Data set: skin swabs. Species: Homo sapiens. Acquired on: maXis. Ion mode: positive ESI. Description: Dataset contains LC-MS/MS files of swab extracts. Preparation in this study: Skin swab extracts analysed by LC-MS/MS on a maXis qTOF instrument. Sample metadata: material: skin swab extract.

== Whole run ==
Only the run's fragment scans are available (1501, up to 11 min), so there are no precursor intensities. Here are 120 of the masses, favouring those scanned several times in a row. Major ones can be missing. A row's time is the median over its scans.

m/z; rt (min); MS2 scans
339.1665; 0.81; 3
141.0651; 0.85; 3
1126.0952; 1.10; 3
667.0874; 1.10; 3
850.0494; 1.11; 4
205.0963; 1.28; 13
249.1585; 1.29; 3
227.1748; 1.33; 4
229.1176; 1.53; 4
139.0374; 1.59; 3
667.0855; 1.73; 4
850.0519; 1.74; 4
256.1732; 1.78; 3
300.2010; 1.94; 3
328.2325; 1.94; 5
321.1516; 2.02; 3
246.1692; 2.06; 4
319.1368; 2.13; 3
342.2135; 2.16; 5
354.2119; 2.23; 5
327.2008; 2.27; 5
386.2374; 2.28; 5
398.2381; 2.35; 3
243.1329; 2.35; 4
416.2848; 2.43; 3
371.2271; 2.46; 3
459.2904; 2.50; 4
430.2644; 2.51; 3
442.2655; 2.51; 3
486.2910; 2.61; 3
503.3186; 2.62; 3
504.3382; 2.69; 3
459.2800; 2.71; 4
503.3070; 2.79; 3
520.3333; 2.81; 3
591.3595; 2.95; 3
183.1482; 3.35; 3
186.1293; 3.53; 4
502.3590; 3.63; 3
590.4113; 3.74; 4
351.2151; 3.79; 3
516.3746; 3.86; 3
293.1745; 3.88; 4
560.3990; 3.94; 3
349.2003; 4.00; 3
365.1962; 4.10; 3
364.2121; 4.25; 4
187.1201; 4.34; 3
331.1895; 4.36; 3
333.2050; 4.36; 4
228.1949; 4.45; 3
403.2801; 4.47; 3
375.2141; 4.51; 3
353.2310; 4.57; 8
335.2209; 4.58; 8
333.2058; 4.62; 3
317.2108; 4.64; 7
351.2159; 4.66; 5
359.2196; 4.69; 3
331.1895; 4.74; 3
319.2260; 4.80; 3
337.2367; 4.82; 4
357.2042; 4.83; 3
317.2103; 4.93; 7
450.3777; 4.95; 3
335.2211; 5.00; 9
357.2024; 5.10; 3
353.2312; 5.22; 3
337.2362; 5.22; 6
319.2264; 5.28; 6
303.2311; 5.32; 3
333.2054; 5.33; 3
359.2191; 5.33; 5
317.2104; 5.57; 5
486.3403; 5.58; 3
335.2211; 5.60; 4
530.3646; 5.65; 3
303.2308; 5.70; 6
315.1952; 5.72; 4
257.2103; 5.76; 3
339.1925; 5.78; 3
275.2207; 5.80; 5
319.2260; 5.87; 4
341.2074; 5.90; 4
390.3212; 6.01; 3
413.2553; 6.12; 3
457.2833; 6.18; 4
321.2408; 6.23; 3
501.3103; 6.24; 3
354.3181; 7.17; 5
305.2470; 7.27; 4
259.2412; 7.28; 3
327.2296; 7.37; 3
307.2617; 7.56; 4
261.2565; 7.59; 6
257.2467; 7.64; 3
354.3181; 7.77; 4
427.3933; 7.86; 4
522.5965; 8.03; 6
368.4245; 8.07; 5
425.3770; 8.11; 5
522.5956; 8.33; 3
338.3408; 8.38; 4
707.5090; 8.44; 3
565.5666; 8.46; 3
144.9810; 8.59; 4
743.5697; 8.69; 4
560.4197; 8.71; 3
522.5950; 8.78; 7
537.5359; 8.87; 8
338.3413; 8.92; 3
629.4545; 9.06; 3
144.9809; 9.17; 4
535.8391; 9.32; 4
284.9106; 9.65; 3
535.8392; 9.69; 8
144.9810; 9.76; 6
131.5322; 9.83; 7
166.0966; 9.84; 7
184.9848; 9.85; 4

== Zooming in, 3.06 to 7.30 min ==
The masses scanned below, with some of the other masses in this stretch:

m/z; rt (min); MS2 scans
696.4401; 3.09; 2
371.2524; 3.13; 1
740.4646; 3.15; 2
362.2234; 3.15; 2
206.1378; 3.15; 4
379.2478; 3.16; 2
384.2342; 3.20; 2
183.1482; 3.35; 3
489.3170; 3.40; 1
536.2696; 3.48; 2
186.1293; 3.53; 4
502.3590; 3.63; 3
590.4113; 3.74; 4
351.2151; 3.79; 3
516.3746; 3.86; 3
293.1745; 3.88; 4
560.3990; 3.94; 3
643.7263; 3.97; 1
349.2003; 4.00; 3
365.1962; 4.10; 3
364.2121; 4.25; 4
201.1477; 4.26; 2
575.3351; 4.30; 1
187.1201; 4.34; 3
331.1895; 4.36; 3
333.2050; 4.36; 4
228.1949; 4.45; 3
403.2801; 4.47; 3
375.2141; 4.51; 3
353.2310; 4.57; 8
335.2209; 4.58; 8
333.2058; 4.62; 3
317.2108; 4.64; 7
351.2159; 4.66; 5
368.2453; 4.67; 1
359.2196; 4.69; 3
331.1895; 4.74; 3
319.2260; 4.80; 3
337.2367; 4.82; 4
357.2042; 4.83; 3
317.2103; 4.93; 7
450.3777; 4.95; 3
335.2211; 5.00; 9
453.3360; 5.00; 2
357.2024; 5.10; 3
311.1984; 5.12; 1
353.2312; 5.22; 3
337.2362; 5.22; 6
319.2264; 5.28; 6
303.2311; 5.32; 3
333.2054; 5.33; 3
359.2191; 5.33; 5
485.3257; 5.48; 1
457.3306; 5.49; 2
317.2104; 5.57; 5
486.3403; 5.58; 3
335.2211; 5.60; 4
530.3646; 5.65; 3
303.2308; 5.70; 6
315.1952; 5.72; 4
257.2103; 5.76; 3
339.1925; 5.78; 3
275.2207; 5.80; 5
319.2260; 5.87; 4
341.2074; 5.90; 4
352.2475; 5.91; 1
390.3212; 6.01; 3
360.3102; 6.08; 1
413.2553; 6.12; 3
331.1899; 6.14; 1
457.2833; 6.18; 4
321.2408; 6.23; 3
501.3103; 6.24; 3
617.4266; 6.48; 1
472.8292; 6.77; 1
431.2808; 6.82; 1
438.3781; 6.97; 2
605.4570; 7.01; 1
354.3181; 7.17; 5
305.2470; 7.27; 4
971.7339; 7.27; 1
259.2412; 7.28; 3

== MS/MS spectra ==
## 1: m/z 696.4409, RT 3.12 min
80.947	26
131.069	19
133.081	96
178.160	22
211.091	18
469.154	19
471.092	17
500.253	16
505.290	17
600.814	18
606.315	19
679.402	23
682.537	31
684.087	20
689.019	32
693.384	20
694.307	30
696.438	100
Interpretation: Best ion formula, uncertain: C30H66NO16+. A better scan would help confirm this. Some main peaks are unassigned, so the spectrum may be mixed.

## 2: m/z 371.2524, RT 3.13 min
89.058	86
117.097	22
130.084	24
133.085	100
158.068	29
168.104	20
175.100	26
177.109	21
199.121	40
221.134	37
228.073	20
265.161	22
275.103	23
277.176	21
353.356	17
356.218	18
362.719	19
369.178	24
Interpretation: Fragments with one fitting formula: 89.058 C4H9O2+. Possible markers: 89.058 (polyethylene glycol unit). No confident formula. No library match.

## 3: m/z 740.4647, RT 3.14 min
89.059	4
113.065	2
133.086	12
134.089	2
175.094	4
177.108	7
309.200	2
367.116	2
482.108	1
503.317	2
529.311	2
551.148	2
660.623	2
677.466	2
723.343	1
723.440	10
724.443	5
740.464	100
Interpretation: [M+NH4]+ of C32H66O17, probably HO-PEG16-OH, OCCOCCOCCOCCOCCOCCOCCOCCOCCOCCOCCOCCOCCOCCOCCOCCO.

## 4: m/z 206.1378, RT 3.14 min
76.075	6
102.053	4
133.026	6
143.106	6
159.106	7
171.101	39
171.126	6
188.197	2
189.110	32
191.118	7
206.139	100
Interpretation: Composition C9H20NO4+; not identified further. Estimated probability 1.00.
Ranked candidates for C9H16O4 [M+NH4]+:
  Azelaic acid, O=C(O)CCCCCCCC(=O)O, p=20%
  other, p=80%
Assigned peaks:
  76.075 C3H10NO+
  102.053 C4H8NO2+
  143.106 C8H15O2+ loss of CH5NO2
  171.101 C9H15O3+ loss of H2O + NH3
  189.110 C9H17O4+ loss of NH3
  206.139 C9H20NO4+ precursor

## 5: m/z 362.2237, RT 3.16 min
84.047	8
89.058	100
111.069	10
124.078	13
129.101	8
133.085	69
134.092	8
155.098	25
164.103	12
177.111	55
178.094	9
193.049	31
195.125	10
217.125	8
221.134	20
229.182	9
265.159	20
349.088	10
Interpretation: Fragments with one fitting formula: 89.058 C4H9O2+. Possible markers: 89.058 (polyethylene glycol unit). No confident formula. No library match.

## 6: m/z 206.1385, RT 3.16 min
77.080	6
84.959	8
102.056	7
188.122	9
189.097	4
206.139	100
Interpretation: Best ion formula, uncertain: C9H20NO4+.

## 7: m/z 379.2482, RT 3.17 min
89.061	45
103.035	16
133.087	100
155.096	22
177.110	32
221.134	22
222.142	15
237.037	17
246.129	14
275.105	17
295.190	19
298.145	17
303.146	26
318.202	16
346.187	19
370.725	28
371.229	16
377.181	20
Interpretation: Best ion formula, uncertain: C22H35O5+. Some main peaks are unassigned, so the spectrum may be mixed.

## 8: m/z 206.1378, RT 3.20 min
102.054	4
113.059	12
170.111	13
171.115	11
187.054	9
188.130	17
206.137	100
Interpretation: [M+H]+ of C9H19NO4; best candidate, uncertain: Dexpanthenol, CC(C)(CO)C(O)C(=O)NCCCO.

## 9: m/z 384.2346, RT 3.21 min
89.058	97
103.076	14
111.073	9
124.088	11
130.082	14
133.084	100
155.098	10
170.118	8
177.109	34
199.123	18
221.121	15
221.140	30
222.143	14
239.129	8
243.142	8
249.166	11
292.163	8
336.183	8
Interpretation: Best ion formula, uncertain: C18H35NNaO6+. Another ion of the same compound would help confirm this.

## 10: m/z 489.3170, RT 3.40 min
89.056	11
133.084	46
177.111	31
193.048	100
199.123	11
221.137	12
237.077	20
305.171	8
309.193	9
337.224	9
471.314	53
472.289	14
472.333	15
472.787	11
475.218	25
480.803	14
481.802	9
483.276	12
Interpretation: Precursor loses NH3 to 472.289. No confident formula. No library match.

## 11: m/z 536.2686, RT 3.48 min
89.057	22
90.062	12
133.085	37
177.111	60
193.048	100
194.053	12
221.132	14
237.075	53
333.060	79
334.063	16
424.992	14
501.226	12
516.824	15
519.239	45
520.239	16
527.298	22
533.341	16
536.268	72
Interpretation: Likely formula C24H38O12 ([M+NH4]+, ion C24H42NO12+). Estimated probability 0.94. Likely class: Benzene and substituted derivatives.
Ranked candidates for C24H38O12 [M+NH4]+:
  O=C(OCCOCCOCCOCCO)c1ccccc1C(=O)OCCOCCOCCOCCO, p=10%
  O=C(OCCOCCOCCOCCO)c1ccc(C(=O)OCCOCCOCCOCCO)cc1, p=5%
  other, p=85%
Assigned peaks:
  133.085 C6H13O3+
  177.111 C8H17O4+
  193.048 C10H9O4+
  221.132 C17H17+
  237.075 C12H13O5+
  519.239 C24H39O12+ loss of NH3
  520.239 C23H38NO12+ loss of CH4
  536.268 C24H42NO12+ precursor

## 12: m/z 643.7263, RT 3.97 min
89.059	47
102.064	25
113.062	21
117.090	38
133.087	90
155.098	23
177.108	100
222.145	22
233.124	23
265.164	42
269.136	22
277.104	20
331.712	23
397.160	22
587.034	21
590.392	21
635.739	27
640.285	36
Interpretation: Fragments with one fitting formula: 89.059 C4H9O2+. Possible markers: 89.059 (polyethylene glycol unit). No confident formula. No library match.

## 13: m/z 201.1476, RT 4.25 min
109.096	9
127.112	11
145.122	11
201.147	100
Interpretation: Composition C11H21O3+; not identified further. Estimated probability 0.91.
Ranked candidates for C11H20O3 [M+H]+:
  oxetan-3-yl octanoate, CCCCCCCC(=O)OC1COC1, p=10%
  other, p=90%
Assigned peaks:
  127.112 C8H15O+ loss of C3H6O2
  145.122 C8H17O2+ loss of C3H4O
  201.147 C11H21O3+ precursor

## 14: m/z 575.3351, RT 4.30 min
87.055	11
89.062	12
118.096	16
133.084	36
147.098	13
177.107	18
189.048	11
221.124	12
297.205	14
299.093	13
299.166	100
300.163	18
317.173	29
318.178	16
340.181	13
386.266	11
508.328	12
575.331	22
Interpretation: Likely formula C17H24O3 ([2M+Na]+, ion C34H48NaO6+). Another ion of the same compound would help confirm this. Estimated probability 0.91.
Assigned peaks:
  299.093 C17H15O5+
  299.166 C19H23O3+
  575.331 C34H48NaO6+ precursor

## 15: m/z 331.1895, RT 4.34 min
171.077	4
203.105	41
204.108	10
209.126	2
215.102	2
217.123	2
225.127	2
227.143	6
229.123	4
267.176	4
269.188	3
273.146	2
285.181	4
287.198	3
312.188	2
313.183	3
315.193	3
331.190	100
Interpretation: Composition C20H27O4+; not identified further. Estimated probability 1.00. Likely class: Prenol lipids.
Assigned peaks:
  203.105 C13H15O2+
  217.123 C14H17O2+
  225.127 C16H17O+
  227.143 C16H19O+
  229.123 C15H17O2+
  267.176 C19H23O+ loss of CH2O2 + H2O
  269.188 C19H25O+ loss of CH2O3
  273.146 C17H21O3+ loss of C3H6O
  287.198 C19H27O2+ loss of CO2
  331.190 C20H27O4+ precursor

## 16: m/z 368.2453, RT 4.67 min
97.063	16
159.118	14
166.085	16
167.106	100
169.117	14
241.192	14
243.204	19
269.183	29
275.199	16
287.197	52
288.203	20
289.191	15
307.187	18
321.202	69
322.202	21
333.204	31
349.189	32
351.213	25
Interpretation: Best ion formula, uncertain: C20H34NO5+. Estimated probability 0.62.
Assigned peaks:
  97.063 C6H9O+
  159.118 C12H15+
  166.085 C9H12NO2+
  167.106 C10H15O2+
  241.192 C18H25+
  275.199 C18H27O2+ loss of C2H7NO3
  287.197 C19H27O2+
  307.187 C18H27O4+ loss of C2H7NO
  321.202 C19H29O4+ loss of CH5NO
  322.202 C18H28NO4+ loss of C2H6O
  333.204 C20H29O4+ loss of H2O + NH3
  351.213 C20H31O5+ loss of NH3

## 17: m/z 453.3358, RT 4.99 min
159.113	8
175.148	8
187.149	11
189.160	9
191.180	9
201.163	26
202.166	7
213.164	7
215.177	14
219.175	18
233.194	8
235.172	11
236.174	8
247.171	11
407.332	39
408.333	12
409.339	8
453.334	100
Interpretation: Composition C30H45O3+; not identified further. Estimated probability 0.97.
Assigned peaks:
  175.148 C13H19+
  187.149 C14H19+
  191.180 C14H23+
  201.163 C15H21+
  213.164 C16H21+
  215.177 C16H23+
  219.175 C15H23O+
  235.172 C15H23O2+
  247.171 C16H23O2+
  407.332 C29H43O+ loss of CH2O2
  453.334 C30H45O3+ precursor

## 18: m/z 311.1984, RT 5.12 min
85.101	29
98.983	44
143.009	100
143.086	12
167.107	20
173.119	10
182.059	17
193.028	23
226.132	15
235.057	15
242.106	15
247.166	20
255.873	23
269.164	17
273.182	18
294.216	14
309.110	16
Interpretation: Best ion formula, uncertain: C14H32O5P+. Estimated probability 0.53.
Ranked candidates for C14H31O5P [M+H]+:
  2-dodecoxyethyl dihydrogen phosphate, CCCCCCCCCCCCOCCOP(=O)(O)O, p=46%
  other, p=54%
Assigned peaks:
  85.101 C6H13+
  98.983 H4O4P+
  143.009 C2H8O5P+
  143.086 C11H11+
  167.107 C10H15O2+

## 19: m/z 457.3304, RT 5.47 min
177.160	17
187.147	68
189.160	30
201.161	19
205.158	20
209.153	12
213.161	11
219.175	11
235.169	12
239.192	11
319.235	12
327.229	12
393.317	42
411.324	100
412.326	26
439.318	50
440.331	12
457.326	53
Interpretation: Composition C29H45O4+; not identified further. Estimated probability 0.96.
Assigned peaks:
  187.147 C14H19+
  205.158 C14H21O+
  209.153 C13H21O2+
  213.161 C16H21+
  219.175 C15H23O+
  235.169 C15H23O2+
  327.229 C22H31O2+
  393.317 C28H41O+ loss of CH2O2 + H2O
  411.324 C28H43O2+ loss of CH2O2
  439.318 C29H43O3+ loss of H2O
  457.326 C29H45O4+ precursor

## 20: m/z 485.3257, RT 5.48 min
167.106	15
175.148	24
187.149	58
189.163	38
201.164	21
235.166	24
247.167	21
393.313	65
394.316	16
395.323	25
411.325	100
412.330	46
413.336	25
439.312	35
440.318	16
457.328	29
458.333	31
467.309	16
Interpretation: Composition C30H45O5+; not identified further. Estimated probability 0.94.
Assigned peaks:
  167.106 C10H15O2+
  175.148 C13H19+
  187.149 C14H19+
  189.163 C14H21+
  201.164 C15H21+
  235.166 C15H23O2+
  247.167 C16H23O2+
  393.313 C28H41O+ loss of C2H4O4
  411.325 C28H43O2+ loss of C2H2O3
  457.328 C29H45O4+ loss of CO

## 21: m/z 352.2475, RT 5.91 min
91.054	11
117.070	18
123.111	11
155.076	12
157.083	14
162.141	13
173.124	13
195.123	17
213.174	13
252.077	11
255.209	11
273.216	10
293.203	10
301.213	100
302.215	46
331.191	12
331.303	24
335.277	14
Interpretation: Best ion formula, uncertain: C20H34NO4+.

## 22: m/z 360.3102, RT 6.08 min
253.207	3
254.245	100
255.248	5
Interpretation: Likely formula C20H41NO4 ([M+H]+, ion C20H42NO4+). Estimated probability 0.98.
Ranked candidates for C20H41NO4 [M+H]+:
  CCCCCCCCCCCCN(CCOCCOCCO)C(C)=O (in silico), p=14%
  other, p=86%
Assigned peaks:
  254.245 C16H32NO+

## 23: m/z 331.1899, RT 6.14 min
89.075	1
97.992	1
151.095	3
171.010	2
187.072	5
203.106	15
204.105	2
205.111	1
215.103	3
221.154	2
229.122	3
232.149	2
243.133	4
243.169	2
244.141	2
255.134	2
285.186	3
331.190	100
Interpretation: Likely formula C20H26O4 ([M+H]+, ion C20H27O4+). Estimated probability 0.91. Likely class: Prenol lipids.
Ranked candidates for C20H26O4 [M+H]+:
  Carnosol, CC(C)c1cc2c(c(O)c1O)C13CCCC(C)(C)C1CC2OC3=O, p=25%
  CC(C)c1cc(O)c2c(c1O)C1CC3C(C)(C)CCCC23C(=O)O1, p=6%
  CC(C)c1cc2c(cc1O)C(=O)CC1C(C)(C(=O)O)CCCC21C, p=3%
  other, p=66%
Assigned peaks:
  151.095 C6H15O4+
  203.106 C13H15O2+
  221.154 C14H21O2+
  229.122 C15H17O2+
  285.186 C19H25O2+ loss of CH2O2
  331.190 C20H27O4+ precursor

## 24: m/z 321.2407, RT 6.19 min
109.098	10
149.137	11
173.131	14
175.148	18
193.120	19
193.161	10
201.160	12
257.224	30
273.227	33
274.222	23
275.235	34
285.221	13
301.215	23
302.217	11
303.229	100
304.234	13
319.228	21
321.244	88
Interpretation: Composition C20H33O3+; not identified further. Estimated probability 0.95.
Assigned peaks:
  173.131 C13H17+
  175.148 C13H19+
  193.120 C12H17O2+
  193.161 C13H21O+
  257.224 C19H29+ loss of CH2O2 + H2O
  275.235 C19H31O+ loss of CH2O2
  285.221 C20H29O+ loss of 2 H2O
  303.229 C20H31O2+ loss of H2O
  321.244 C20H33O3+ precursor

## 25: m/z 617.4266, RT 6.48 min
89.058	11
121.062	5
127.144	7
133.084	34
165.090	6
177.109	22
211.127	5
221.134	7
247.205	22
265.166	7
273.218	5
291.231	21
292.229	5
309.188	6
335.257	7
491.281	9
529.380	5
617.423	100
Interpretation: Composition C33H61O10+; not identified further. Estimated probability 1.00.
Assigned peaks:
  89.058 C4H9O2+
  165.090 C10H13O2+
  221.134 C17H17+
  247.205 C17H27O+
  265.166 C12H25O6+
  273.218 C19H29O+
  291.231 C19H31O2+
  309.188 C14H29O7+
  335.257 C21H35O3+
  491.281 C24H43O10+
  617.423 C33H61O10+ precursor

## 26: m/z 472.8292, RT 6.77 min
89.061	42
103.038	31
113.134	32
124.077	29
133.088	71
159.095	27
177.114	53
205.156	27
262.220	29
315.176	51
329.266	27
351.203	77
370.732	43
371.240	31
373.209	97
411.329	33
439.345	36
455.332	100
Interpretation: Fragments with one fitting formula: 113.134 C8H17+, 103.038 C4H7O3+, 89.061 C4H9O2+. Possible markers: 89.061 (polyethylene glycol unit). No confident formula. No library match.

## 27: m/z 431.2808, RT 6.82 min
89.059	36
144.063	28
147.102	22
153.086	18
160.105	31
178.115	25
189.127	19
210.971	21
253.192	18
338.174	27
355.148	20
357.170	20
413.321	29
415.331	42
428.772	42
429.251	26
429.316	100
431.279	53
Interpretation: Fragments with one fitting formula: 89.059 C4H9O2+. Possible markers: 89.059 (polyethylene glycol unit). No confident formula. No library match.

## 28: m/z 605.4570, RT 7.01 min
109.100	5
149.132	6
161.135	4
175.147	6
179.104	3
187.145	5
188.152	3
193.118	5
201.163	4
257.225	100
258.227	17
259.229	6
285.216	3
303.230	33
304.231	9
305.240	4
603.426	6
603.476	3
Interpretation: Best ion formula, uncertain: C40H61O4+. Estimated probability 0.84.
Assigned peaks:
  109.100 C8H13+
  149.132 C11H17+
  175.147 C13H19+
  257.225 C19H29+
  303.230 C20H31O2+

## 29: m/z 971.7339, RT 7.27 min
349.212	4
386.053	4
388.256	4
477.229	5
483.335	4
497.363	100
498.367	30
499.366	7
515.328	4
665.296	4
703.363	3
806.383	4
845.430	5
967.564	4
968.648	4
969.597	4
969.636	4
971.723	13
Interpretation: Best ion formula, uncertain: C60H100NaO8+. Another ion of the same compound would help confirm this. Estimated probability 0.75.

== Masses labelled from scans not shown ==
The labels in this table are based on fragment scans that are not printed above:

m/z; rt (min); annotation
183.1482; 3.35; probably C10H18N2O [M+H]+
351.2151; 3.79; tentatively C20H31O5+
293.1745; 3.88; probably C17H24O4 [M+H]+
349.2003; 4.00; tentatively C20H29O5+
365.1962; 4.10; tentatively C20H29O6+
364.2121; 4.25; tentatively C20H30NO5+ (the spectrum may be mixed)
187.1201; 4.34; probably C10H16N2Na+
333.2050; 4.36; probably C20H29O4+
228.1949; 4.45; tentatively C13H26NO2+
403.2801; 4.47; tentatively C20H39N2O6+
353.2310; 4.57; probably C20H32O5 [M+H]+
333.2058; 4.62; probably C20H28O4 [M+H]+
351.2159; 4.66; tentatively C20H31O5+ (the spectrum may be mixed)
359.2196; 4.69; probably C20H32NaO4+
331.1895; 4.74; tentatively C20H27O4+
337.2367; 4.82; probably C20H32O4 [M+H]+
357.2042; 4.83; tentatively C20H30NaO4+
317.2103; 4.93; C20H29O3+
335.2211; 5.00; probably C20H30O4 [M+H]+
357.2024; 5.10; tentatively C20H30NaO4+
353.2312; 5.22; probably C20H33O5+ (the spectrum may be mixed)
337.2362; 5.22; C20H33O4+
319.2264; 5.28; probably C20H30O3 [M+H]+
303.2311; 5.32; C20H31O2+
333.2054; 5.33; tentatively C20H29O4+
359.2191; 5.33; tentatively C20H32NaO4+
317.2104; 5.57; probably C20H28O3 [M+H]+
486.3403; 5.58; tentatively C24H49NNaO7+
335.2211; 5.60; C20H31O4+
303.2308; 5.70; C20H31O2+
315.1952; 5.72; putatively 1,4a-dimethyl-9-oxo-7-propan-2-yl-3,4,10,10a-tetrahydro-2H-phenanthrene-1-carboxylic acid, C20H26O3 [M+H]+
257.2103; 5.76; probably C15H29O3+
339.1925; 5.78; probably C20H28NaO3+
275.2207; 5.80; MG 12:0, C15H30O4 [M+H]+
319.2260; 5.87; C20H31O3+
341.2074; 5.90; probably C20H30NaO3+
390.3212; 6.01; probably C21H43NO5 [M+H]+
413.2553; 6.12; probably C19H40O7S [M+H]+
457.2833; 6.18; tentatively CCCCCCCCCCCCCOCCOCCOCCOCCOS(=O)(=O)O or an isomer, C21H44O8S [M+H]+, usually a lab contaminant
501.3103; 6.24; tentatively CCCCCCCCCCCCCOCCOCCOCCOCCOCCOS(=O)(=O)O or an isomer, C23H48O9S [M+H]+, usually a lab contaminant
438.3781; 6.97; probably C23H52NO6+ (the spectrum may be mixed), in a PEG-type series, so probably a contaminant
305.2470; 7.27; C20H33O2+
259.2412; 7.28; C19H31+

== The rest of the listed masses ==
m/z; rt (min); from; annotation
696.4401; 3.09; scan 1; tentatively C30H66NO16+ (the spectrum may be mixed), in a PEG-type series, so probably a contaminant
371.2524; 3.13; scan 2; not assigned
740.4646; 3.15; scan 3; likely HO-PEG16-OH, C32H66O17 [M+NH4]+, usually a lab contaminant
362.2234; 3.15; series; probably an ethoxylated polymer, one of a series 44.026 Da apart in neutral mass
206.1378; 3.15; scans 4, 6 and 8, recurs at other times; tentatively Dexpanthenol, C9H19NO4 [M+H]+ (perhaps background, or a peak's tail)
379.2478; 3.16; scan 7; tentatively C22H35O5+ (the spectrum may be mixed), in a PEG-type series, so probably a contaminant
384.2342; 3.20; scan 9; tentatively C18H35NNaO6+, in a PEG-type series, so probably a contaminant
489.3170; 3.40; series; probably an ethoxylated polymer, one of a series 44.026 Da apart in neutral mass
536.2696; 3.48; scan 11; probably C24H38O12 [M+NH4]+
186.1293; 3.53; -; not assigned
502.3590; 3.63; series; probably an ethoxylated polymer, one of a series 44.026 Da apart in neutral mass
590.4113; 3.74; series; probably an ethoxylated polymer, one of a series 44.026 Da apart in neutral mass
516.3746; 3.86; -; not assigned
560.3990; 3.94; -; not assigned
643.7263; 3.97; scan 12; not assigned
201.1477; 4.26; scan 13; C11H21O3+
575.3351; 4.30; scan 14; probably C17H24O3 [2M+Na]+
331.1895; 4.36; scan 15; C20H27O4+
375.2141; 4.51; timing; probably [M+Na]+ of the molecule that gives 353.2310 (C20H32O5)
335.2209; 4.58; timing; probably [M+H-H2O]+ of the molecule that gives 353.2310 (C20H32O5)
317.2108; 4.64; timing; probably [M+H-2H2O]+ of the molecule that gives 353.2310 (C20H32O5)
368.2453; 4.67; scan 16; tentatively C20H34NO5+
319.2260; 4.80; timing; probably [M+H-H2O]+ of the molecule that gives 337.2367 (C20H32O4)
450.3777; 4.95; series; probably an ethoxylated polymer, one of a series 44.026 Da apart in neutral mass
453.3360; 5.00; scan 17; C30H45O3+
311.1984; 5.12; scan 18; tentatively C14H32O5P+
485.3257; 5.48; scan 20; C30H45O5+
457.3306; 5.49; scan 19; C29H45O4+
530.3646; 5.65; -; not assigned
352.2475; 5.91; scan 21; tentatively C20H34NO4+
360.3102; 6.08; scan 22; probably C20H41NO4 [M+H]+, in a PEG-type series, so probably a contaminant
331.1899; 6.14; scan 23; probably C20H26O4 [M+H]+
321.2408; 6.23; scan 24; C20H33O3+
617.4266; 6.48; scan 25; C33H61O10+
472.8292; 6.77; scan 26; not assigned
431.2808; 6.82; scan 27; not assigned
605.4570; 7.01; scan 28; tentatively C40H61O4+
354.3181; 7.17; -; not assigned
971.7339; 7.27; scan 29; tentatively C60H100NaO8+

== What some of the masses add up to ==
- At 4.57 min, 4 masses probably come from one molecule, C20H32O5: 353.2310 [M+H]+, 375.2141 [M+Na]+, 335.2209 [M+H-H2O]+ and 317.2108 [M+H-2H2O]+.
- At 4.82 min, 2 masses probably come from one molecule, C20H32O4: 337.2367 [M+H]+ and 319.2260 [M+H-H2O]+.